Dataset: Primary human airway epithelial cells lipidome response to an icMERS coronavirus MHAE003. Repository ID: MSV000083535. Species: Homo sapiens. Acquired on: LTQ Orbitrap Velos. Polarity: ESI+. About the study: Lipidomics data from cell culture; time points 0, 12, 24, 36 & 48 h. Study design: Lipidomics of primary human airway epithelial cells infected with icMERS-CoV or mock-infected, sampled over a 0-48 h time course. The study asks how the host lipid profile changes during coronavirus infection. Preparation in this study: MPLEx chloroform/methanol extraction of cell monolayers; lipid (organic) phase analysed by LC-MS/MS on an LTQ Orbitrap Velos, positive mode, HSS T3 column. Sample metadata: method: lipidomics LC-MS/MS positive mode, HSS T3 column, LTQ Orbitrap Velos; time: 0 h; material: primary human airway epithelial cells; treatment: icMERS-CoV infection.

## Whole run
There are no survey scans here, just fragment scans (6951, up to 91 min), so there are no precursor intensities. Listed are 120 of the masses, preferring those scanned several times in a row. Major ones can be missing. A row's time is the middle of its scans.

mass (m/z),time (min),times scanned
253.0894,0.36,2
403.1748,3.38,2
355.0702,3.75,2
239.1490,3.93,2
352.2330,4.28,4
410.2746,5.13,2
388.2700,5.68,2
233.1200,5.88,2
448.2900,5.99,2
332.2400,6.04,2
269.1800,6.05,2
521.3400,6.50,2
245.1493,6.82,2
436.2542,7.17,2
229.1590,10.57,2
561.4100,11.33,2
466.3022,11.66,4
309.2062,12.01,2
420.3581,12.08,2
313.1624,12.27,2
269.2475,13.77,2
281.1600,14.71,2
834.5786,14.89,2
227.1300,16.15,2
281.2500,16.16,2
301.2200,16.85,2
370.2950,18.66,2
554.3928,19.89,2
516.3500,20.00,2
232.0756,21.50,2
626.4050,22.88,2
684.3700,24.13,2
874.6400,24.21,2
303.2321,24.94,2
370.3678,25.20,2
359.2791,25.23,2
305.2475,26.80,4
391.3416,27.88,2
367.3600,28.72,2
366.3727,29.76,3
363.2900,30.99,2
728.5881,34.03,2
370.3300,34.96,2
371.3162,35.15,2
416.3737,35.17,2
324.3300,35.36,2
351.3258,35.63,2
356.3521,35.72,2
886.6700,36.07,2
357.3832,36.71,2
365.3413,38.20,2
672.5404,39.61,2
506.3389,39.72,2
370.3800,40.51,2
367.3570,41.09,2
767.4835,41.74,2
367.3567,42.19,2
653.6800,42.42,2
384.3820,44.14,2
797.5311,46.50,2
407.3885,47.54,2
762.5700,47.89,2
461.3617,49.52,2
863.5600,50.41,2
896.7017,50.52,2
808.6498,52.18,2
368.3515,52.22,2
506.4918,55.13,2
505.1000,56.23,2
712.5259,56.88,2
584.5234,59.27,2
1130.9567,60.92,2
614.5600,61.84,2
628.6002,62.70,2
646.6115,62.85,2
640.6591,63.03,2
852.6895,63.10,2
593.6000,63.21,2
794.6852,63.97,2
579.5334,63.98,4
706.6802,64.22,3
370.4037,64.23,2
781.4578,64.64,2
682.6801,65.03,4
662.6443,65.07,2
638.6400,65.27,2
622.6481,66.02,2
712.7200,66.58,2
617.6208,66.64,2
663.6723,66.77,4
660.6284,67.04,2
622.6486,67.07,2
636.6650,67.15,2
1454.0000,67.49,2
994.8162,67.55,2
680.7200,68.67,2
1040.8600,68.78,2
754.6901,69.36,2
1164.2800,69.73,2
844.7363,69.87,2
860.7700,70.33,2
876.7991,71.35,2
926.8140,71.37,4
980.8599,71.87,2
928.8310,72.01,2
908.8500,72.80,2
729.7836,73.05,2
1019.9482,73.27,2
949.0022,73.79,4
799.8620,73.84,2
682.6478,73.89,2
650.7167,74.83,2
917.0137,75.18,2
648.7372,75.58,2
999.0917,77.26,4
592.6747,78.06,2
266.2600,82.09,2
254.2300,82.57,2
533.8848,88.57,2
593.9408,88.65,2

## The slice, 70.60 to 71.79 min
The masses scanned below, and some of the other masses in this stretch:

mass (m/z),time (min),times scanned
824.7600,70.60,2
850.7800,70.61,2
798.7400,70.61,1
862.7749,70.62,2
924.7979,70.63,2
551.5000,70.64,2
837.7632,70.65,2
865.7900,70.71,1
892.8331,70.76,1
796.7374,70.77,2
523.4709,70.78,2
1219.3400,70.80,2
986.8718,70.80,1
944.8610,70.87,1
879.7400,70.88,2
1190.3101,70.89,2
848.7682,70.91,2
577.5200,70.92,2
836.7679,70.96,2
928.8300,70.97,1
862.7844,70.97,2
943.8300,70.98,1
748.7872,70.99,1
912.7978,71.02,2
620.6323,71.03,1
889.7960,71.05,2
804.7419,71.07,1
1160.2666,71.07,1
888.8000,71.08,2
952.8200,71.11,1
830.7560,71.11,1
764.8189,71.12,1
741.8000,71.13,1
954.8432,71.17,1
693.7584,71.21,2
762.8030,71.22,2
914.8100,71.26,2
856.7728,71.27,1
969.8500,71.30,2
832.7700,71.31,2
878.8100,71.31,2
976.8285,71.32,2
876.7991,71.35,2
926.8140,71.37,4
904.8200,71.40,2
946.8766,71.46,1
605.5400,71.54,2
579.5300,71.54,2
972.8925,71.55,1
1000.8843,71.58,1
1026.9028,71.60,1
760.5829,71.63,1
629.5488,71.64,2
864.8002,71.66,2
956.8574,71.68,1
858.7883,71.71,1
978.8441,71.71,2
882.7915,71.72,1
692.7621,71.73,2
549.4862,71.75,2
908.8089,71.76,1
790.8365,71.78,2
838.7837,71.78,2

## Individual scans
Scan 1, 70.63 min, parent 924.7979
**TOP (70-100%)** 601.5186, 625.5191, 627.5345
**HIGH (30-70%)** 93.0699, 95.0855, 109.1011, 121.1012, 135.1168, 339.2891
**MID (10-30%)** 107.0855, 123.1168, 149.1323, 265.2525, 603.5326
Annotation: [M+NH4]+ of TG 56:6, C59H102O6 (rule-based lipid annotation).
Peak formulas, by exact mass: 93.0699 = C7H9+ | 95.0855 = C7H11+ | 107.0855 = C8H11+ | 109.1011 = C8H13+ | 121.1012 = C9H13+ | 123.1168 = C9H15+ | 135.1168 = C10H15+ | 149.1323 = C11H17+ | 265.2525 = C18H33O+ | 339.2891 = C21H39O3+ | 601.5186 = C39H69O4+ | 603.5326 = C39H71O4+ | 625.5191 = C41H69O4+ | 627.5345 = C41H71O4+

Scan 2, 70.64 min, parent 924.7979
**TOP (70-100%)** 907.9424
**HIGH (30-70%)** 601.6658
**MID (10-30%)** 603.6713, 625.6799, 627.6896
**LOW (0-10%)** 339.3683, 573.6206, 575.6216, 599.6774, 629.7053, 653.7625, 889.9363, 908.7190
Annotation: Best ion formula, uncertain: C59H106NO6+.

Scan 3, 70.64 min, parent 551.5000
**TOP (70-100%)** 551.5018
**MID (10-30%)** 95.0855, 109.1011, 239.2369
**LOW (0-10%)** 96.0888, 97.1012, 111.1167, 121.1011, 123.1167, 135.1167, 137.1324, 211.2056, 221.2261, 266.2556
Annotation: Best ion formula, uncertain: C35H67O4+. This scan alone may not settle the call.
Peak formulas, by exact mass: 95.0855 = C7H11+ | 97.1012 = C7H13+ | 109.1011 = C8H13+ | 111.1167 = C8H15+ | 121.1011 = C9H13+ | 123.1167 = C9H15+ | 135.1167 = C10H15+ | 137.1324 = C10H17+ | 211.2056 = C14H27O+ | 221.2261 = C16H29+ | 239.2369 = C16H31O+ | 551.5018 = C35H67O4+ precursor

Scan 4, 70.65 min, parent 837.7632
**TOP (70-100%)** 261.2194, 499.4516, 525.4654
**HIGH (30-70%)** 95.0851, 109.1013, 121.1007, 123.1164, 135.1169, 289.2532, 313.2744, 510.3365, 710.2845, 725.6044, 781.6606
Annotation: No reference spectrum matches. No formula scored well. By mass alone: 135.1169 C10H15+, 123.1164 C9H15+, 121.1007 C9H13+, 109.1013 C8H13+, 95.0851 C7H11+.

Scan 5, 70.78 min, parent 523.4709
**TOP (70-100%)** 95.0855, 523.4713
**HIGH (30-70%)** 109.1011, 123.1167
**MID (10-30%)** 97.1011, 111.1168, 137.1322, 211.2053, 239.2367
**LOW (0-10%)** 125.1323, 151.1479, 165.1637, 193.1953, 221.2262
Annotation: Best ion formula, uncertain: C33H63O4+.
Peak formulas, by exact mass: 95.0855 = C7H11+ | 97.1011 = C7H13+ | 109.1011 = C8H13+ | 111.1168 = C8H15+ | 123.1167 = C9H15+ | 125.1323 = C9H17+ | 137.1322 = C10H17+ | 151.1479 = C11H19+ | 193.1953 = C14H25+ | 211.2053 = C14H27O+ | 239.2367 = C16H31O+ | 523.4713 = C33H63O4+ precursor

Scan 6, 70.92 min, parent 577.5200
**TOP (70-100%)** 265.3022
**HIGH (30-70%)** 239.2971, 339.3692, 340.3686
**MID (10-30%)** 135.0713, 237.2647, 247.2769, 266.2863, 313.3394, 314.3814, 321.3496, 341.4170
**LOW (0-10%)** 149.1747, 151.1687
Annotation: The ion is C37H69O4+. This scan alone may not settle the call.

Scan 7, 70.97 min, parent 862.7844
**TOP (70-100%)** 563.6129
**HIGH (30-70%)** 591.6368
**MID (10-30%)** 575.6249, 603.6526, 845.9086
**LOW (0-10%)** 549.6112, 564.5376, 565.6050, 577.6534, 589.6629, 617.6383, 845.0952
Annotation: Best ion formula, uncertain: C54H104NO6+. This scan alone may not settle the call.

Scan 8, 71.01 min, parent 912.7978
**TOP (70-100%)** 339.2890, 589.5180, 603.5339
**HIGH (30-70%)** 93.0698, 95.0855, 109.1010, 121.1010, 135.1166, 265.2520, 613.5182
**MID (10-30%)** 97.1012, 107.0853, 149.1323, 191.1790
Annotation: [M+NH4]+ of TG 55:5, C58H102O6 (rule-based lipid annotation). Sum composition; the individual chains are not resolved.
Peak formulas, by exact mass: 93.0698 = C7H9+ | 95.0855 = C7H11+ | 97.1012 = C7H13+ | 107.0853 = C8H11+ | 109.1010 = C8H13+ | 121.1010 = C9H13+ | 135.1166 = C10H15+ | 149.1323 = C11H17+ | 191.1790 = C14H23+ | 265.2520 = C18H33O+ | 339.2890 = C21H39O3+ | 589.5180 = C38H69O4+ | 603.5339 = C39H71O4+ | 613.5182 = C40H69O4+

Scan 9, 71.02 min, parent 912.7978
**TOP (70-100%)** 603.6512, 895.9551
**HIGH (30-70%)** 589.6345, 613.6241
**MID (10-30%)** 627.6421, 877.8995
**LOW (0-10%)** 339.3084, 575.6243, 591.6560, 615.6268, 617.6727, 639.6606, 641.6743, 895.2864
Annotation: Best ion formula, uncertain: C58H106NO6+.

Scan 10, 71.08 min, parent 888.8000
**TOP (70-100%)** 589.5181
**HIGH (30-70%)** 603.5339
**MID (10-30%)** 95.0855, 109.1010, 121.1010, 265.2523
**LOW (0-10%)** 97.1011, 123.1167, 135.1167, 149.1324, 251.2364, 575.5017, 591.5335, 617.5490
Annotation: Lipid: TG 53:3 (C56H102O6, [M+NH4]+).
Peak formulas, by exact mass: 95.0855 = C7H11+ | 97.1011 = C7H13+ | 109.1010 = C8H13+ | 121.1010 = C9H13+ | 123.1167 = C9H15+ | 135.1167 = C10H15+ | 149.1324 = C11H17+ | 251.2364 = C17H31O+ | 265.2523 = C18H33O+ | 575.5017 = C37H67O4+ | 589.5181 = C38H69O4+ | 591.5335 = C38H71O4+ | 603.5339 = C39H71O4+ | 617.5490 = C40H73O4+

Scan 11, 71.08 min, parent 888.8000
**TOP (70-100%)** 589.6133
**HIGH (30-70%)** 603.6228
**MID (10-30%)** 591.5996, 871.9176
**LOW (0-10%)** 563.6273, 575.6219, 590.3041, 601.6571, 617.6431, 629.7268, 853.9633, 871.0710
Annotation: The ion is C56H106NO6+. Likely class: Glycerolipids. This scan alone may not settle the call.

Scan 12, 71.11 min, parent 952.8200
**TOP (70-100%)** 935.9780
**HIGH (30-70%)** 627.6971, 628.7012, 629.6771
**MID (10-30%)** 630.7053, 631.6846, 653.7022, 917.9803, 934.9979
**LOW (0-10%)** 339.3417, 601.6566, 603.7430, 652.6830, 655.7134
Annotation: Best ion formula, uncertain: C61H108NO6+. What was isolated is the M+2 isotope of that ion.

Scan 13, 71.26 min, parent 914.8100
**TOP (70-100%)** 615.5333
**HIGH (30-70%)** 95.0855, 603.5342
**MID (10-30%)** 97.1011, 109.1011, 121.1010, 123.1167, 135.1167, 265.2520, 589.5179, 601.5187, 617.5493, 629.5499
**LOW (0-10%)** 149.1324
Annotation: Best ion formula, uncertain: C58H108NO6+.
Peak formulas, by exact mass: 95.0855 = C7H11+ | 97.1011 = C7H13+ | 109.1011 = C8H13+ | 121.1010 = C9H13+ | 123.1167 = C9H15+ | 135.1167 = C10H15+ | 149.1324 = C11H17+ | 265.2520 = C18H33O+ | 589.5179 = C38H69O4+ | 601.5187 = C39H69O4+ | 603.5342 = C39H71O4+ | 615.5333 = C40H71O4+ | 617.5493 = C40H73O4+ | 629.5499 = C41H73O4+

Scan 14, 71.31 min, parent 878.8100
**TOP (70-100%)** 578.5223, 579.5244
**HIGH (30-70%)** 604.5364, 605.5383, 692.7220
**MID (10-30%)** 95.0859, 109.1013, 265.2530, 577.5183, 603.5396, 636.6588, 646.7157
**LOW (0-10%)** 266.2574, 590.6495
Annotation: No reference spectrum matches. No formula scored well. By mass alone: 109.1013 C8H13+, 95.0859 C7H11+.

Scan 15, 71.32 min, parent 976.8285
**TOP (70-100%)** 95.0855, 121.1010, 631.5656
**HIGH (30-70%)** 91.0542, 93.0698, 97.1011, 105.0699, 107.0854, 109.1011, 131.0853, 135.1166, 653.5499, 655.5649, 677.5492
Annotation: triacylglycerol; TG 60:8; C63H106O6; [M+NH4]+.
Peak formulas, by exact mass: 91.0542 = C7H7+ | 93.0698 = C7H9+ | 95.0855 = C7H11+ | 97.1011 = C7H13+ | 105.0699 = C8H9+ | 107.0854 = C8H11+ | 109.1011 = C8H13+ | 121.1010 = C9H13+ | 131.0853 = C10H11+ | 135.1166 = C10H15+ | 631.5656 = C41H75O4+ | 653.5499 = C43H73O4+ | 655.5649 = C43H75O4+ | 677.5492 = C45H73O4+

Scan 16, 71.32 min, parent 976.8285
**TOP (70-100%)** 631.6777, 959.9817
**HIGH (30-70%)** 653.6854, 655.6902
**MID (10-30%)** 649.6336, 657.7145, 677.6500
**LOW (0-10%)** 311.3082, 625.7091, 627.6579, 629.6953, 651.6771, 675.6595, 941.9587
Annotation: Best ion formula, uncertain: C63H110NO6+.
Peak formulas, by exact mass: 629.6953 = C45H89+ | 631.6777 = C44H87O+ | 651.6771 = C47H87+ | 653.6854 = C46H87N+• | 677.6500 = C47H83NO+•

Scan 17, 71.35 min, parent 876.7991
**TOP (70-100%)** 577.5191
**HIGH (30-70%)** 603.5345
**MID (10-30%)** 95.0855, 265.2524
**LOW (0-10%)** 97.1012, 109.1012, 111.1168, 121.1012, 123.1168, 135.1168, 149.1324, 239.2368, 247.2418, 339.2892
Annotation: [M+NH4]+ of TG 52:2, C55H102O6 (rule-based lipid annotation). Only the total of carbons and double bonds is known.
Peak formulas, by exact mass: 95.0855 = C7H11+ | 97.1012 = C7H13+ | 109.1012 = C8H13+ | 121.1012 = C9H13+ | 123.1168 = C9H15+ | 135.1168 = C10H15+ | 239.2368 = C16H31O+ | 247.2418 = C18H31+ | 265.2524 = C18H33O+ | 577.5191 = C37H69O4+ | 603.5345 = C39H71O4+

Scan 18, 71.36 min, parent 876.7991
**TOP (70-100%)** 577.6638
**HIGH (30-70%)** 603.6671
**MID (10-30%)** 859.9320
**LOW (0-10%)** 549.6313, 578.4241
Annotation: The ion is C55H106NO6+. Likely class: Glycerolipids. This scan alone may not settle the call.
Peak formulas, by exact mass: 577.6638 = C41H85+

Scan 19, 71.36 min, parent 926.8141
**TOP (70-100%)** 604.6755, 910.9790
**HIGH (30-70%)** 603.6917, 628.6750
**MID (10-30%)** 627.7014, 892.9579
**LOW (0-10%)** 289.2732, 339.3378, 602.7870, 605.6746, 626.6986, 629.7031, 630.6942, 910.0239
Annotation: The ion is C59H108NO6+.

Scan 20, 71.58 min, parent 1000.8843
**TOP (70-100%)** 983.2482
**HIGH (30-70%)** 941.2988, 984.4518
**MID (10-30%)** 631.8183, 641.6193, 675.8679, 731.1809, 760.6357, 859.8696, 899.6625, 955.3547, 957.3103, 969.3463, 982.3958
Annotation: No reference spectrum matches. No formula scored well. Precursor loses C2H8NO4P to 859.8696.

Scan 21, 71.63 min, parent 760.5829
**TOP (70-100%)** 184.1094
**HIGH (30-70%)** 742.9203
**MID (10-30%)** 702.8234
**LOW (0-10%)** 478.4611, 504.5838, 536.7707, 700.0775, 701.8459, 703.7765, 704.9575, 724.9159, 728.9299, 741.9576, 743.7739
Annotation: A weak lead: PC 34:1, C42H82NO8P, [M+H]+.
Peak formulas, by exact mass: 184.1094 = C6H19NO3P+

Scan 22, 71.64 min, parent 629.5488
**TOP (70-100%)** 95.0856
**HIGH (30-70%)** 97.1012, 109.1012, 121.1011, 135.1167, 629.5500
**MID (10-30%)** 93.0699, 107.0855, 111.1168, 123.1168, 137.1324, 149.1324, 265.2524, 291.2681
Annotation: Best ion formula, uncertain: C41H73O4+.
Peak formulas, by exact mass: 93.0699 = C7H9+ | 95.0856 = C7H11+ | 97.1012 = C7H13+ | 107.0855 = C8H11+ | 109.1012 = C8H13+ | 111.1168 = C8H15+ | 121.1011 = C9H13+ | 123.1168 = C9H15+ | 135.1167 = C10H15+ | 137.1324 = C10H17+ | 149.1324 = C11H17+ | 265.2524 = C18H33O+ | 291.2681 = C20H35O+ | 629.5500 = C41H73O4+ precursor

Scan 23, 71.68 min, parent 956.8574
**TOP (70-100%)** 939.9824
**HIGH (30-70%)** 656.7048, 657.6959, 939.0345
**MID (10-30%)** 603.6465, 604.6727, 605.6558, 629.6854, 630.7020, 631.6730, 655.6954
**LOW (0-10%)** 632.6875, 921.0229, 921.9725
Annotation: Best ion formula, uncertain: C61H114NO6+. This scan alone may not settle the call.

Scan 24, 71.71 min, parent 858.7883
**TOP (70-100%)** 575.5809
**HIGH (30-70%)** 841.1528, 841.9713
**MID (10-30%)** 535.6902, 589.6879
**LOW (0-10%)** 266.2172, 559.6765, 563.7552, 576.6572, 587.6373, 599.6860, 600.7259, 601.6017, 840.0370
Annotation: Best ion formula, uncertain: C55H104NO5+.

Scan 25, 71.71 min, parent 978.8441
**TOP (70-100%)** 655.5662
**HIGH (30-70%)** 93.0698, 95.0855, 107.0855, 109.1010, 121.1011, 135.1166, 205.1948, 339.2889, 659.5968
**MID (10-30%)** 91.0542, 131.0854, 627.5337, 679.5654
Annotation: Lipid: TG 60:7 (C63H108O6, [M+NH4]+).
Peak formulas, by exact mass: 91.0542 = C7H7+ | 93.0698 = C7H9+ | 95.0855 = C7H11+ | 107.0855 = C8H11+ | 109.1010 = C8H13+ | 121.1011 = C9H13+ | 131.0854 = C10H11+ | 135.1166 = C10H15+ | 205.1948 = C15H25+ | 339.2889 = C21H39O3+ | 627.5337 = C41H71O4+ | 655.5662 = C43H75O4+ | 659.5968 = C43H79O4+ | 679.5654 = C45H75O4+

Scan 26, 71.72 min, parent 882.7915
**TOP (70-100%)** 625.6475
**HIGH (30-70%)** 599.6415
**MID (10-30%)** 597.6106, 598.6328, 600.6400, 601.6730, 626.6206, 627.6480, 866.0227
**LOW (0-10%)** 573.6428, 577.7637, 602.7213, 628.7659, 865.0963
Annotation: Best ion formula, uncertain: C57H104NO5+. This scan alone may not settle the call.
Peak formulas, by exact mass: 600.6400 = C42H82N+ | 625.6475 = C41H85O3+

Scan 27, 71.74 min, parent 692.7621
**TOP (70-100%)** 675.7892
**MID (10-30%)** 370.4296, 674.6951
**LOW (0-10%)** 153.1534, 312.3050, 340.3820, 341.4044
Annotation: Reads as inorganic or metal-containing ion. This scan alone may not settle the call.

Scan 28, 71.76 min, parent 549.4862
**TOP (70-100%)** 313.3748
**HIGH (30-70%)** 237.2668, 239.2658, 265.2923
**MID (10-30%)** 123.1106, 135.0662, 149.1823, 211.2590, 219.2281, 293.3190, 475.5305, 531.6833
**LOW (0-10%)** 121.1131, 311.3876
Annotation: The ion is C35H65O4+. This scan alone may not settle the call.

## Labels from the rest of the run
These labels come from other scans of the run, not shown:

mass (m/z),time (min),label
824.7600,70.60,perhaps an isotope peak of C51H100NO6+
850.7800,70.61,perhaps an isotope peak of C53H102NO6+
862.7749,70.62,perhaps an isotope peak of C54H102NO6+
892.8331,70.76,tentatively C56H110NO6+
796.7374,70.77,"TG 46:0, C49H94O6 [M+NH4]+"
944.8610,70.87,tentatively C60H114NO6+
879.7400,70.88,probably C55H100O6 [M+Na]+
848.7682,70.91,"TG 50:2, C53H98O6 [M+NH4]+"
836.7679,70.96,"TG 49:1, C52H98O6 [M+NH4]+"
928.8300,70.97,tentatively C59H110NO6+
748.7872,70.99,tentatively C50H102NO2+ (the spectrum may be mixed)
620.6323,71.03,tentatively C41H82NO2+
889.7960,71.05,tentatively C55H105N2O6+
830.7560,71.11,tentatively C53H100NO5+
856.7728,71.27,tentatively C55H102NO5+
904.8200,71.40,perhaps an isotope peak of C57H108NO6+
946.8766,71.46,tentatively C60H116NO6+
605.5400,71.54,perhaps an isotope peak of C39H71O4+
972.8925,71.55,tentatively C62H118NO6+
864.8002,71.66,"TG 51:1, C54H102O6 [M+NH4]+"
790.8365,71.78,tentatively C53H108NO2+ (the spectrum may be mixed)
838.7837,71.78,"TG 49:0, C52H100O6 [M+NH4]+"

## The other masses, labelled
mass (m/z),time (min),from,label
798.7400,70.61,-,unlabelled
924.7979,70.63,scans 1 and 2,"TG 56:6, C59H102O6 [M+NH4]+"
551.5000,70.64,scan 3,tentatively C35H67O4+
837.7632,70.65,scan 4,unlabelled
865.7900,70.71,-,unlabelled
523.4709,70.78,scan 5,tentatively C33H63O4+
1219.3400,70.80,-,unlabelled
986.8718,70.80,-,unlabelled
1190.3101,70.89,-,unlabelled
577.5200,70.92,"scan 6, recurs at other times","probably C37H69O4+ (perhaps background, or a peak's tail)"
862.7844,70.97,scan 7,tentatively C54H104NO6+
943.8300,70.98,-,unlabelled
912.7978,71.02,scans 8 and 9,"TG 55:5, C58H102O6 [M+NH4]+"
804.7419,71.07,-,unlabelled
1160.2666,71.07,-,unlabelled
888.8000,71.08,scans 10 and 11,"TG 53:3, C56H102O6 [M+NH4]+"
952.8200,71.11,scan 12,perhaps an isotope peak of C61H108NO6+
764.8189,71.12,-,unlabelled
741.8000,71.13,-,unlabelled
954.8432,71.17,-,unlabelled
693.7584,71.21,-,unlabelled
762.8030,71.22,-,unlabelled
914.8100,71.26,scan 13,tentatively C58H108NO6+
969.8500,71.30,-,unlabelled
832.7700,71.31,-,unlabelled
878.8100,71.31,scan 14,unlabelled
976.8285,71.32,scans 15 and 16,"TG 60:8, C63H106O6 [M+NH4]+"
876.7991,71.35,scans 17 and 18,"TG 52:2, C55H102O6 [M+NH4]+"
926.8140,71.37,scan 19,probably C59H108NO6+
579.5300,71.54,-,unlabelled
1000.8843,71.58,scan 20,unlabelled
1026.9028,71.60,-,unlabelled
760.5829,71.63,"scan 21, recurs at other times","tentatively PC 34:1, C42H82NO8P [M+H]+ (perhaps background, or a peak's tail)"
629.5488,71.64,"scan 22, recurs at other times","tentatively C41H73O4+ (perhaps background, or a peak's tail)"
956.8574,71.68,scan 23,tentatively C61H114NO6+
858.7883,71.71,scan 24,tentatively C55H104NO5+
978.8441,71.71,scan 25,"TG 60:7, C63H108O6 [M+NH4]+"
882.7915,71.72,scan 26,tentatively C57H104NO5+
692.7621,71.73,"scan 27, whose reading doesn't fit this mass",unlabelled
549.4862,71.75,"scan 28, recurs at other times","probably C35H65O4+ (perhaps background, or a peak's tail)"
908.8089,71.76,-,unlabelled